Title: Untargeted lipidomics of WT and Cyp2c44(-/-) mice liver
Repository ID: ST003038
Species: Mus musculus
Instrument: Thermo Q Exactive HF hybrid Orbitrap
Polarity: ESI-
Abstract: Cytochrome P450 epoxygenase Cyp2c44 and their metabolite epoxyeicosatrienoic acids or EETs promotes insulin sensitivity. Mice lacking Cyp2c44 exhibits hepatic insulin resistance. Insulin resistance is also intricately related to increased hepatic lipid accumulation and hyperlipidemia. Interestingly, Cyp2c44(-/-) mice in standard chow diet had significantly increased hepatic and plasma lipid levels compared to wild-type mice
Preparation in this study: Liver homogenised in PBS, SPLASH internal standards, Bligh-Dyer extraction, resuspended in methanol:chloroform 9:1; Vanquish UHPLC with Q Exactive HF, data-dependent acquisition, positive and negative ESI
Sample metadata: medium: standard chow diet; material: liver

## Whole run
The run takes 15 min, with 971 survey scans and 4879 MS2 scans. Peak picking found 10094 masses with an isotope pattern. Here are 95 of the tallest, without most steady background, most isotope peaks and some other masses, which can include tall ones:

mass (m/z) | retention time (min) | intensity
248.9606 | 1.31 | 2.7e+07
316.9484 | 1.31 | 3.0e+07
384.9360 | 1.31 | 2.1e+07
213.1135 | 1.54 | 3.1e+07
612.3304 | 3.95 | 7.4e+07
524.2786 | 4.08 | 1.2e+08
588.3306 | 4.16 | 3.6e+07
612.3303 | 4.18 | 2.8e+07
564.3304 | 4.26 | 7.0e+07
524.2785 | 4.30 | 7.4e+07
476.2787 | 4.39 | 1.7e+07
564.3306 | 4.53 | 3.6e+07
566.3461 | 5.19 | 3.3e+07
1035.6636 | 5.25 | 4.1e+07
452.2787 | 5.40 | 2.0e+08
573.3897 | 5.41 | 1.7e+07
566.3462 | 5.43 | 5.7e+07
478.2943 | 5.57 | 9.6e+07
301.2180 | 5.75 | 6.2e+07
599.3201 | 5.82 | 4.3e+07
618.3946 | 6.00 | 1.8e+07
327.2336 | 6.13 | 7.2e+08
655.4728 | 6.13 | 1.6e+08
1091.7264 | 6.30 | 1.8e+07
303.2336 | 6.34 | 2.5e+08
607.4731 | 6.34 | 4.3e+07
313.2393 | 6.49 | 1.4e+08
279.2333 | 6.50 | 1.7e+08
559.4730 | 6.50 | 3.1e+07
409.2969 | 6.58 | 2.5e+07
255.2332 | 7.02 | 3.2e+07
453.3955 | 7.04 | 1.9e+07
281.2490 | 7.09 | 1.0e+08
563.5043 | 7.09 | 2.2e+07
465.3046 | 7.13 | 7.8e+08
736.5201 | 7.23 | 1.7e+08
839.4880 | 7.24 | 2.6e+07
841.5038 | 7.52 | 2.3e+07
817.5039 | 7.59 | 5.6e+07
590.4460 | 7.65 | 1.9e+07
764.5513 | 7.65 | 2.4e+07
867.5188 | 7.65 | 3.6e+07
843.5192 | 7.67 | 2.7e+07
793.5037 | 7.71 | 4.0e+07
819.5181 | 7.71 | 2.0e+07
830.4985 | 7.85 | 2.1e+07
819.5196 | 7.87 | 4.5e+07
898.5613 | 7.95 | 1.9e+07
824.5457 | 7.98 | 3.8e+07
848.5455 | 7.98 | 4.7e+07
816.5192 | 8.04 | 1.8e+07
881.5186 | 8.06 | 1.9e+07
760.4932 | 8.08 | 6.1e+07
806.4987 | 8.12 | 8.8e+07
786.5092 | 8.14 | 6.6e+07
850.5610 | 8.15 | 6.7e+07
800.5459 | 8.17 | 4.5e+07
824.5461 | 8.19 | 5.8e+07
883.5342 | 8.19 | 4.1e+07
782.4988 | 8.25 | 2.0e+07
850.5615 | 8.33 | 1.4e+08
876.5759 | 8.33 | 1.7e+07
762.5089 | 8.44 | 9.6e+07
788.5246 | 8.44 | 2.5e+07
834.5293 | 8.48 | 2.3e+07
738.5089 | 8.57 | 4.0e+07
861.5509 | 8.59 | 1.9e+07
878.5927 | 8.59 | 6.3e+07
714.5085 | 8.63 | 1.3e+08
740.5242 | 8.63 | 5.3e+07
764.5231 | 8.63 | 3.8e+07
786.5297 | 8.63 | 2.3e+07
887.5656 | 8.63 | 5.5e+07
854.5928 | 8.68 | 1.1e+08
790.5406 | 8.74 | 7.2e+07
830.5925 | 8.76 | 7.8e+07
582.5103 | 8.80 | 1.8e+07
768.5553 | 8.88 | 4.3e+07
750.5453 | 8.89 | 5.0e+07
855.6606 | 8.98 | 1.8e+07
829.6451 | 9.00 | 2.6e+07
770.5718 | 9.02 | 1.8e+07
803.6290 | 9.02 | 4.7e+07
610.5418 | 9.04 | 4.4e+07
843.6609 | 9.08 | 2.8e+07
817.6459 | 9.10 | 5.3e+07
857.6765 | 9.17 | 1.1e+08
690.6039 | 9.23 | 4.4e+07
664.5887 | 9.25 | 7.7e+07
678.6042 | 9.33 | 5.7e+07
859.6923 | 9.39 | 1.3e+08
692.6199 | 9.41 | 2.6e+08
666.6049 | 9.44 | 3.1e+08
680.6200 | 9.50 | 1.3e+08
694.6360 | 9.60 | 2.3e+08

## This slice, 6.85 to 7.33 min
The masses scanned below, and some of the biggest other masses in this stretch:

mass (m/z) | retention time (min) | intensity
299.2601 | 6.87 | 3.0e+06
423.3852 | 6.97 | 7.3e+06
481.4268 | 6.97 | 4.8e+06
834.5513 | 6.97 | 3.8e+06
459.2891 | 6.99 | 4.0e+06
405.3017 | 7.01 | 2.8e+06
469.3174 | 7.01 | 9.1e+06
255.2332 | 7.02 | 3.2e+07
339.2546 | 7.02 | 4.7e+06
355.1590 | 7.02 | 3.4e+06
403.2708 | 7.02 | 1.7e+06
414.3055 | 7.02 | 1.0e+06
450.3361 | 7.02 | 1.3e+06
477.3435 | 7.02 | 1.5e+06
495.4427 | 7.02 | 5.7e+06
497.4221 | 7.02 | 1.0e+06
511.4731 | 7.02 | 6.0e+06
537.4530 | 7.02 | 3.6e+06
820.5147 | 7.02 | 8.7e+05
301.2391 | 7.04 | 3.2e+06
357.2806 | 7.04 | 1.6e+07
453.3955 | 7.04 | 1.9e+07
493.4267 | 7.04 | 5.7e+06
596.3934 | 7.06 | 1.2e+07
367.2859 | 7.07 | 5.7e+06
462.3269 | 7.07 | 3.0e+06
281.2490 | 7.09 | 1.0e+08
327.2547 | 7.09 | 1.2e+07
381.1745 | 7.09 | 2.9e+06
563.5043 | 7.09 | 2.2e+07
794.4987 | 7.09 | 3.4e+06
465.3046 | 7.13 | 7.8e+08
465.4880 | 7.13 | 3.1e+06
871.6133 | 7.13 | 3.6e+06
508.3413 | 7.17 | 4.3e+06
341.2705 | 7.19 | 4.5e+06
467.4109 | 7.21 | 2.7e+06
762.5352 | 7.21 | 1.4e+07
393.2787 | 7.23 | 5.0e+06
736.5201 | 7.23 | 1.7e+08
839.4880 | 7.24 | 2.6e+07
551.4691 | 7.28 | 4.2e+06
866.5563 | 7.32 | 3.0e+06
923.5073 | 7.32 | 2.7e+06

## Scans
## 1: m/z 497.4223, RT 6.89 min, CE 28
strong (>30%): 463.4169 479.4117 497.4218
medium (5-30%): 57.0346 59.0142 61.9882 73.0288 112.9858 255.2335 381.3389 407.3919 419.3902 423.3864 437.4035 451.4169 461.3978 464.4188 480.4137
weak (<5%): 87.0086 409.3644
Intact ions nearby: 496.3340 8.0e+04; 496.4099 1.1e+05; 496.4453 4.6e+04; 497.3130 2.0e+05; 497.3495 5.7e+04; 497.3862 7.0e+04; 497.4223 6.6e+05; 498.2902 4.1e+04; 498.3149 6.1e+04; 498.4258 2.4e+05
Ion formula C30H57O5-; adduct and structure open. Estimated probability 1.00.
Fragment ions:
57.0346 = C3H5O-
59.0142 = C2H3O2-
73.0288 = C3H5O2-
255.2335 = C16H31O2-
381.3389 = C24H45O3-
419.3902 = C28H51O2- (C2H6O3 lost)
423.3864 = C27H51O3- (C3H6O2 lost)
451.4169 = C29H55O3- (CH2O2 lost)
479.4117 = C30H55O4- (H2O lost)
497.4218 = precursor

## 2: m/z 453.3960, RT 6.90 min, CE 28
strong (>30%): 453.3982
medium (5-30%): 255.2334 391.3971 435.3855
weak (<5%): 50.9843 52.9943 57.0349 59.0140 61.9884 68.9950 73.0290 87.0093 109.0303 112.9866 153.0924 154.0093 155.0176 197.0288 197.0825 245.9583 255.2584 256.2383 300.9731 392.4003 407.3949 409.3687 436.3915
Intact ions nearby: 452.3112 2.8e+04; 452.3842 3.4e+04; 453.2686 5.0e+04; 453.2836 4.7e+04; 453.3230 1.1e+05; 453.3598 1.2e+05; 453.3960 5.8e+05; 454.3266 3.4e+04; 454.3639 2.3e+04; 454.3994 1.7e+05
Likely formula C28H54O4 ([M-H]-, ion C28H53O4-). Estimated probability 0.99.
Fragment ions:
57.0349 = C3H5O-
59.0140 = C2H3O2-
73.0290 = C3H5O2-
87.0093 = C3H3O3-
109.0303 = C6H5O2-
153.0924 = C9H13O2-
255.2334 = C16H31O2-
409.3687 = C26H49O3- (C2H4O lost)
435.3855 = C28H51O3- (H2O lost)
453.3982 = precursor

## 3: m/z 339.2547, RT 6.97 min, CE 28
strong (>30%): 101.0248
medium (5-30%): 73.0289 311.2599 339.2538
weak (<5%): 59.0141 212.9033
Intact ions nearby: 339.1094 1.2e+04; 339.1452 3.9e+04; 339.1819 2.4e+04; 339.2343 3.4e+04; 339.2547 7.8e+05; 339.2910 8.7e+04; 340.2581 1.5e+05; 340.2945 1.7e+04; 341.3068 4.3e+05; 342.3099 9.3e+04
Likely formula C20H36O4 ([M-H]-, ion C20H35O4-). Estimated probability 0.90.
Fragment ions:
73.0289 = C3H5O2-
101.0248 = C4H5O3-
311.2599 = C19H35O3- (CO lost)
339.2538 = precursor

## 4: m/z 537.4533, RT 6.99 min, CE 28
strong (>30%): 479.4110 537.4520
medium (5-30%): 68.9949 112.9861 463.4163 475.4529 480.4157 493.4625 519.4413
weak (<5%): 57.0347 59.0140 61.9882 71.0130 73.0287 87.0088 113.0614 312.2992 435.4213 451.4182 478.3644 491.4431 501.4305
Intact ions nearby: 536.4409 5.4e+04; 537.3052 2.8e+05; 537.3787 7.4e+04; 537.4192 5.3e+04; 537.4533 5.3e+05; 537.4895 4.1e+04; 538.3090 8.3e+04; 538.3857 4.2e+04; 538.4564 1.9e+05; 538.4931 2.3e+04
Ion formula C33H61O5-; adduct and structure open. Estimated probability 0.99.
Fragment ions:
57.0347 = C3H5O-
59.0140 = C2H3O2-
73.0287 = C3H5O2-
87.0088 = C3H3O3-
451.4182 = C29H55O3- (C4H6O2 lost)
463.4163 = C30H55O3- (C3H6O2 lost)
475.4529 = C32H59O2- (CH2O3 lost)
479.4110 = C30H55O4- (C3H6O lost)
493.4625 = C32H61O3- (CO2 lost)
501.4305 = C33H57O3- (2 H2O lost)
519.4413 = C33H59O4- (H2O lost)
537.4520 = precursor

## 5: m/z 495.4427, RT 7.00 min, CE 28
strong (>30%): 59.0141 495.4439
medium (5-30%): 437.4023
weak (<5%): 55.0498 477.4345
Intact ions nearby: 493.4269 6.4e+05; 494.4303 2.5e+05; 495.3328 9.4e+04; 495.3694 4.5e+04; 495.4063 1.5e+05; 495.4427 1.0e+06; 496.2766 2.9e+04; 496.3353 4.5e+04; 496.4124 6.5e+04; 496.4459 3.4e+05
Likely formula C31H60O4 ([M-H]-, ion C31H59O4-). Estimated probability 0.95.
Chance of each structure for C31H60O4 [M-H]-:
2-(hydroxymethyl)-1,4-dioxacyclodotriacontan-5-one, O=C1CCCCCCCCCCCCCCCCCCCCCCCCCCCOC(CO)CO1, p=4%
hentriacontanedioic acid, O=C(O)CCCCCCCCCCCCCCCCCCCCCCCCCCCCCC(=O)O, p=3%
not listed, p=93%
Fragment ions:
59.0141 = C2H3O2-
437.4023 = C28H53O3- (C3H6O lost)
495.4439 = precursor

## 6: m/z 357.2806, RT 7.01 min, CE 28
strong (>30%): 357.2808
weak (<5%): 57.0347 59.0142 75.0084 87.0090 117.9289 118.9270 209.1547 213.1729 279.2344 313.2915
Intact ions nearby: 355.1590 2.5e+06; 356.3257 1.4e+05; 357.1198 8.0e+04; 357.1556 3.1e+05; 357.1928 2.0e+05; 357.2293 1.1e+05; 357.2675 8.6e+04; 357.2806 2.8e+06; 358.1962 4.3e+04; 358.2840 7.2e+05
A weak lead: FA 24:5, C24H38O2, [M-H]-. Estimated probability 0.64.
Fragment ions:
57.0347 = C3H5O-
59.0142 = C2H3O2-
209.1547 = C13H21O2-
279.2344 = C18H31O2- (C6H6 lost)
313.2915 = C23H37- (CO2 lost)
357.2808 = precursor

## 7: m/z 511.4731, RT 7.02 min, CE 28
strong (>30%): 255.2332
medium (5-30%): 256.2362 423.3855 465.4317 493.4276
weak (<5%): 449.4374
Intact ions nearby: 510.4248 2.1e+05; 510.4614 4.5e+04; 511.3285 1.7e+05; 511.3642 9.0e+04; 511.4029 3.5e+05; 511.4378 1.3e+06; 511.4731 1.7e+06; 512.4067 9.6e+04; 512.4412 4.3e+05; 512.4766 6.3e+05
Ion formula C32H63O4-; adduct and structure open. Estimated probability 0.99.
Fragment ions:
255.2332 = C16H31O2-
423.3855 = C27H51O3- (C5H12O lost)
465.4317 = C30H57O3- (C2H6O lost)

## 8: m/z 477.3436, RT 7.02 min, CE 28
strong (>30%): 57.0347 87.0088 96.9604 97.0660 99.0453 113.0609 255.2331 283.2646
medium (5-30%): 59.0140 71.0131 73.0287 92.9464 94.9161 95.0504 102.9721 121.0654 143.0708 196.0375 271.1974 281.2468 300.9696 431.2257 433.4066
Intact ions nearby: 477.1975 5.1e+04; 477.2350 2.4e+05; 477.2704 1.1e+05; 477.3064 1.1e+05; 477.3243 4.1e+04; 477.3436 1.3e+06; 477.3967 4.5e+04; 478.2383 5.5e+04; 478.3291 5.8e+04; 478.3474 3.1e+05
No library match. No formula scored well. By mass alone: 113.0609 C6H9O2-, 99.0453 C5H7O2-, 97.0660 C6H9O-, 95.0504 C6H7O-, 87.0088 C3H3O3-, 59.0140 C2H3O2-, 57.0347 C3H5O-.

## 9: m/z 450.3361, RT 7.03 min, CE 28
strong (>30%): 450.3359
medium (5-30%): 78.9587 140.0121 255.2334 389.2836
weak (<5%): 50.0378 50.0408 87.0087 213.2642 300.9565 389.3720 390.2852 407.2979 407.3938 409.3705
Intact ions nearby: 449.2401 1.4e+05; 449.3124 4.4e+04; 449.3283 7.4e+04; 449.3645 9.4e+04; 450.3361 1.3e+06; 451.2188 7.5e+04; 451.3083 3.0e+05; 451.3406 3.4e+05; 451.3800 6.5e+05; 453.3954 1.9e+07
Likely formula C23H50NO5P ([M-H]-, ion C23H49NO5P-). Estimated probability 0.80.
Chance of each structure for C23H50NO5P [M-H]-:
CCCCCCCCCCCCCCCCCCC(CO)COP(=O)(O)OCCN (in silico), p=6%
2-aminoethyl 3-octadecoxypropyl hydrogen phosphate, CCCCCCCCCCCCCCCCCCOCCCOP(=O)(O)OCCN, p=5%
not listed, p=89%
Fragment ions:
78.9587 = O3P-
140.0121 = C2H7NO4P-
255.2334 = C16H31O2-
389.2836 = C21H42O4P- (C2H7NO lost)
450.3359 = precursor

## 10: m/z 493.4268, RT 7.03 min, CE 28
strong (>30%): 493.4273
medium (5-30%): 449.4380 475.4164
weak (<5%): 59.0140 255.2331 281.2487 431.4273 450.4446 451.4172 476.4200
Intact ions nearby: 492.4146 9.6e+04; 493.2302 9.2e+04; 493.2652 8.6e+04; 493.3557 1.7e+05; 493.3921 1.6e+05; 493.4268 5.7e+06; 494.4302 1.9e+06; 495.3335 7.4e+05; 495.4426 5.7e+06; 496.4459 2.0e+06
Ion formula C31H57O4-; adduct and structure open. Estimated probability 1.00. Likely class: Fatty Acyls.
Fragment ions:
59.0140 = C2H3O2-
281.2487 = C18H33O2-
431.4273 = C30H55O- (CH2O3 lost)
449.4380 = C30H57O2- (CO2 lost)
475.4164 = C31H55O3- (H2O lost)
493.4273 = precursor

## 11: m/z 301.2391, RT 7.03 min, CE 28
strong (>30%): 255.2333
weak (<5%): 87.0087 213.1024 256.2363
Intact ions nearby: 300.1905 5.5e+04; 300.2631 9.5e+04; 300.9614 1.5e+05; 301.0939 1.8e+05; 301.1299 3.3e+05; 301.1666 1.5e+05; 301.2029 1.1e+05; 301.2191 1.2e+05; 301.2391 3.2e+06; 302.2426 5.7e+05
Ion formula C17H33O4-; adduct and structure open. Estimated probability 1.00.
Fragment ions:
87.0087 = C3H3O3-
255.2333 = C16H31O2- (CH2O2 lost)

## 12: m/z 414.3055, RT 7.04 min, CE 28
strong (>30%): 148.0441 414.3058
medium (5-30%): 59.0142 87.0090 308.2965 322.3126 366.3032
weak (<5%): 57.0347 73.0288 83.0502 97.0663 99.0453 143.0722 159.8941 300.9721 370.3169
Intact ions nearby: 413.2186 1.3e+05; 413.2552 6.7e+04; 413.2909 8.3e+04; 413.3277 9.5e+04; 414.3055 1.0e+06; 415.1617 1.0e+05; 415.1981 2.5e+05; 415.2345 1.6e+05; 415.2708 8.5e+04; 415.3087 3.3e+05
[M-H]- of C23H45NO3S; probably N-Stearoyl Methionine, CCCCCCCCCCCCCCCCCC(=O)NC(CCSC)C(=O)O or a near isomer. Estimated probability 0.87.
Fragment ions:
57.0347 = C3H5O-
59.0142 = C2H3O2-
87.0090 = C3H3O3-
97.0663 = C6H9O-
99.0453 = C5H7O2-
143.0722 = C7H11O3-
148.0441 = C5H10NO2S-
308.2965 = C20H38NO-
322.3126 = C21H40NO- (C2H4O2S lost)
366.3032 = C22H40NO3- (CH4S lost)
370.3169 = C22H44NOS- (CO2 lost)
414.3058 = precursor

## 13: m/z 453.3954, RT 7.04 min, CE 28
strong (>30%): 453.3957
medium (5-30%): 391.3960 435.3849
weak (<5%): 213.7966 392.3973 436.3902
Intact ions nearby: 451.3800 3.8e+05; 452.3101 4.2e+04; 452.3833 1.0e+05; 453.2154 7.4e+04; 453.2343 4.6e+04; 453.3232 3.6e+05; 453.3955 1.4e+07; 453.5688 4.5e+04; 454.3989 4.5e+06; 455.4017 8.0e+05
Likely formula C28H54O4 ([M-H]-, ion C28H53O4-). Estimated probability 0.98.
Fragment ions:
391.3960 = C27H51O- (CH2O3 lost)
435.3849 = C28H51O3- (H2O lost)
453.3957 = precursor

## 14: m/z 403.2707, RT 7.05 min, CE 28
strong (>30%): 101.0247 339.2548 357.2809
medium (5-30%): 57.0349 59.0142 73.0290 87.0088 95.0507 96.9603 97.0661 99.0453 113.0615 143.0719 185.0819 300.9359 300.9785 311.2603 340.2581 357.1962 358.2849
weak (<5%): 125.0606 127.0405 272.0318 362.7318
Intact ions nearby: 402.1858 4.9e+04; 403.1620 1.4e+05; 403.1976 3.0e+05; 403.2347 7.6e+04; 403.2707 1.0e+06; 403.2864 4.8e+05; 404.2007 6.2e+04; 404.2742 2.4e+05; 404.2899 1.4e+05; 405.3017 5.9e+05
Ion formula probably C21H39O7-. Estimated probability 0.81.
Fragment ions:
57.0349 = C3H5O-
59.0142 = C2H3O2-
73.0290 = C3H5O2-
87.0088 = C3H3O3-
95.0507 = C6H7O-
97.0661 = C6H9O-
99.0453 = C5H7O2-
101.0247 = C4H5O3-
113.0615 = C6H9O2-
125.0606 = C7H9O2-
127.0405 = C6H7O3-
143.0719 = C7H11O3-
185.0819 = C9H13O4-
311.2603 = C19H35O3- (C2H4O4 lost)
339.2548 = C20H35O4- (CH2O2 + H2O lost)

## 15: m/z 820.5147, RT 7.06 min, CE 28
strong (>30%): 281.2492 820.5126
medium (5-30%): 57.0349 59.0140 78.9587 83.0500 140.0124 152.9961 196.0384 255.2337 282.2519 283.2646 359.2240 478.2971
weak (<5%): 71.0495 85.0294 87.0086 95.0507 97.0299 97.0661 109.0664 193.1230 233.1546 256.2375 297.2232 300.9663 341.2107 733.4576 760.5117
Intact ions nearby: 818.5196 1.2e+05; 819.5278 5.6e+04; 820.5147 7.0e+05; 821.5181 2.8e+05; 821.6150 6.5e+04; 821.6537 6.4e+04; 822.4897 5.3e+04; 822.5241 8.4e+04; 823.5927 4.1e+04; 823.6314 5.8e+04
Probably PE 40:7;O2, C45H76NO10P, as [M-H]-. Estimated probability 0.78.
Fragment ions:
57.0349 = C3H5O-
59.0140 = C2H3O2-
71.0495 = C4H7O-
78.9587 = O3P-
83.0500 = C5H7O-
85.0294 = C4H5O2-
87.0086 = C3H3O3-
97.0299 = C5H5O2-
97.0661 = C6H9O-
109.0664 = C7H9O-
140.0124 = C2H7NO4P-
152.9961 = C3H6O5P-
193.1230 = C12H17O2-
196.0384 = C5H11NO5P-
233.1546 = C15H21O2-
255.2337 = C16H31O2-
281.2492 = C18H33O2-
283.2646 = C18H35O2-
359.2240 = C22H31O4-
478.2971 = C30H40NO4-
820.5126 = precursor

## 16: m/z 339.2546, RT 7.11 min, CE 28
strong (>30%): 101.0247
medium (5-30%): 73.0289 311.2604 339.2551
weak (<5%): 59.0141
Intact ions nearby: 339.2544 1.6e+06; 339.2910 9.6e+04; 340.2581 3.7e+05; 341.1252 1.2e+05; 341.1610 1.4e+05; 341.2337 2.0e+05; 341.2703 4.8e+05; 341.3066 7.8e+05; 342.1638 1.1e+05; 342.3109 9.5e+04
Ion formula C20H35O4-; adduct and structure open. Estimated probability 0.97.
Fragment ions:
73.0289 = C3H5O2-
101.0247 = C4H5O3-
311.2604 = C19H35O3- (CO lost)
339.2551 = precursor

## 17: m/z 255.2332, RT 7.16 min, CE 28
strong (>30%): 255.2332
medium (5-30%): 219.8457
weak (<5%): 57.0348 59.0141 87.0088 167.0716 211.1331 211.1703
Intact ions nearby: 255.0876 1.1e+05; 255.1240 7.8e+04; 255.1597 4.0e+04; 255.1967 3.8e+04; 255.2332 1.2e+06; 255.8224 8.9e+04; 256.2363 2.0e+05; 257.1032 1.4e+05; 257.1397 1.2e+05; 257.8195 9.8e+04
Ion formula probably C16H31O2-. Possibly formed in the source.

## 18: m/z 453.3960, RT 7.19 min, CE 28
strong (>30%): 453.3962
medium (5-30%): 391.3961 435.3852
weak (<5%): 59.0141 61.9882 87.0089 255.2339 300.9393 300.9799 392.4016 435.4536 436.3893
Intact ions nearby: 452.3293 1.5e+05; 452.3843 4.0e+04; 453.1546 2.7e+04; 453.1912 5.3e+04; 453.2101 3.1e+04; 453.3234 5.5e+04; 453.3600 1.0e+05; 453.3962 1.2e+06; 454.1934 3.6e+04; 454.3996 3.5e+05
Likely formula C28H54O4 ([M-H]-, ion C28H53O4-). Estimated probability 0.96.
Fragment ions:
59.0141 = C2H3O2-
87.0089 = C3H3O3-
391.3961 = C27H51O- (CH2O3 lost)
435.3852 = C28H51O3- (H2O lost)
453.3962 = precursor

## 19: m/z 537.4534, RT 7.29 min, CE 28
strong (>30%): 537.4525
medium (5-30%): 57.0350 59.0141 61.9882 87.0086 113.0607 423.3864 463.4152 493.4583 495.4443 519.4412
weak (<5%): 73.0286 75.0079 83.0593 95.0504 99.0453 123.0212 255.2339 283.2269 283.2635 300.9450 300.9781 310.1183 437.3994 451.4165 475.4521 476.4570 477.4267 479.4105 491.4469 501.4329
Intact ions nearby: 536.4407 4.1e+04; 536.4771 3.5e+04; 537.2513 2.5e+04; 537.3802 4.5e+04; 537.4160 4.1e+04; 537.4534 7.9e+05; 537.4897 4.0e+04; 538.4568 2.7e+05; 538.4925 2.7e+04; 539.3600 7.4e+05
Ion formula C33H61O5-; adduct and structure open. Estimated probability 0.93.
Fragment ions:
57.0350 = C3H5O-
59.0141 = C2H3O2-
73.0286 = C3H5O2-
75.0079 = C2H3O3-
87.0086 = C3H3O3-
95.0504 = C6H7O-
99.0453 = C5H7O2-
113.0607 = C6H9O2-
255.2339 = C16H31O2-
423.3864 = C27H51O3-
437.3994 = C28H53O3-
451.4165 = C29H55O3- (C4H6O2 lost)
463.4152 = C30H55O3- (C3H6O2 lost)
475.4521 = C32H59O2- (CH2O3 lost)
479.4105 = C30H55O4- (C3H6O lost)
491.4469 = C32H59O3- (CH2O2 lost)
495.4443 = C31H59O4- (C2H2O lost)
501.4329 = C33H57O3- (2 H2O lost)
519.4412 = C33H59O4- (H2O lost)
537.4525 = precursor

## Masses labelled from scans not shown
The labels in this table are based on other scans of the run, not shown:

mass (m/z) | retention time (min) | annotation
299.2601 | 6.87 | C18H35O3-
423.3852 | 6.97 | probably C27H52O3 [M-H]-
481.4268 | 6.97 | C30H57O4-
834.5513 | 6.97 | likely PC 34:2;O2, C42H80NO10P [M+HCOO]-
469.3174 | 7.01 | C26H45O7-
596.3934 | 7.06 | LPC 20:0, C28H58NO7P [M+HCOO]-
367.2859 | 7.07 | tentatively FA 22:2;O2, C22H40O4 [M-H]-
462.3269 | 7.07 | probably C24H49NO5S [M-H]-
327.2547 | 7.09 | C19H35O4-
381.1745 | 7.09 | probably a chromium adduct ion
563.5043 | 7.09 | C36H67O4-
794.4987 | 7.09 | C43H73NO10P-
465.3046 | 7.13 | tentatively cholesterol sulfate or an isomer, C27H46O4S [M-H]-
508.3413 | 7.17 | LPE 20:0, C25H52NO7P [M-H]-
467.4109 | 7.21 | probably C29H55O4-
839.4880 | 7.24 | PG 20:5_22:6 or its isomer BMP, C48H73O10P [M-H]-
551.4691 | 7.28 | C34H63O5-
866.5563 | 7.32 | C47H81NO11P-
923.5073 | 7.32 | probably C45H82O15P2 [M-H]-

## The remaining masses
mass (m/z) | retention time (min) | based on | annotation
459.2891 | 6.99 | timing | probably [M+Cl]- of the molecule that gives 469.3174 (C25H44O5)
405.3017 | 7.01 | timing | probably [M-H-H2O]- of the molecule that gives 469.3174 (C25H44O5)
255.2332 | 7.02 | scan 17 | tentatively C16H31O2-
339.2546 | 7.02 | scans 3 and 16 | probably C20H36O4 [M-H]-
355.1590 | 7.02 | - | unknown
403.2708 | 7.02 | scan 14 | tentatively C21H39O7-
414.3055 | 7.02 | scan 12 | likely N-Stearoyl Methionine or an isomer, C23H45NO3S [M-H]-
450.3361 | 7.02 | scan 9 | probably C23H50NO5P [M-H]-
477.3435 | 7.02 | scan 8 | unknown
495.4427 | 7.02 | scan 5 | probably C31H60O4 [M-H]-
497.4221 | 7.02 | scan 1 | C30H57O5-
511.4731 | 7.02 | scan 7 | C32H63O4-
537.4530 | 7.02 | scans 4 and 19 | C33H61O5-
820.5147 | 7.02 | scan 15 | likely PE 40:7;O2, C45H76NO10P [M-H]-
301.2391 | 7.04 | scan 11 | C17H33O4-
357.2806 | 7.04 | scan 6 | tentatively FA 24:5, C24H38O2 [M-H]-
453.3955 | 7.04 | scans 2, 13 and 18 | probably C28H54O4 [M-H]-
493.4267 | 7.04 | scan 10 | C31H57O4-
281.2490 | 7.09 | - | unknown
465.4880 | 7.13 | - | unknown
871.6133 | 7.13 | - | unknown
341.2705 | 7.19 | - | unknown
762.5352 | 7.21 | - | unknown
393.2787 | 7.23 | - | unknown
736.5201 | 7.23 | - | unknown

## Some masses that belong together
- At 7.01 min, 3 masses probably come from one molecule, C25H44O5: 469.3174 [M+HCOO]-, 459.2891 [M+Cl]- and 405.3017 [M-H-H2O]-.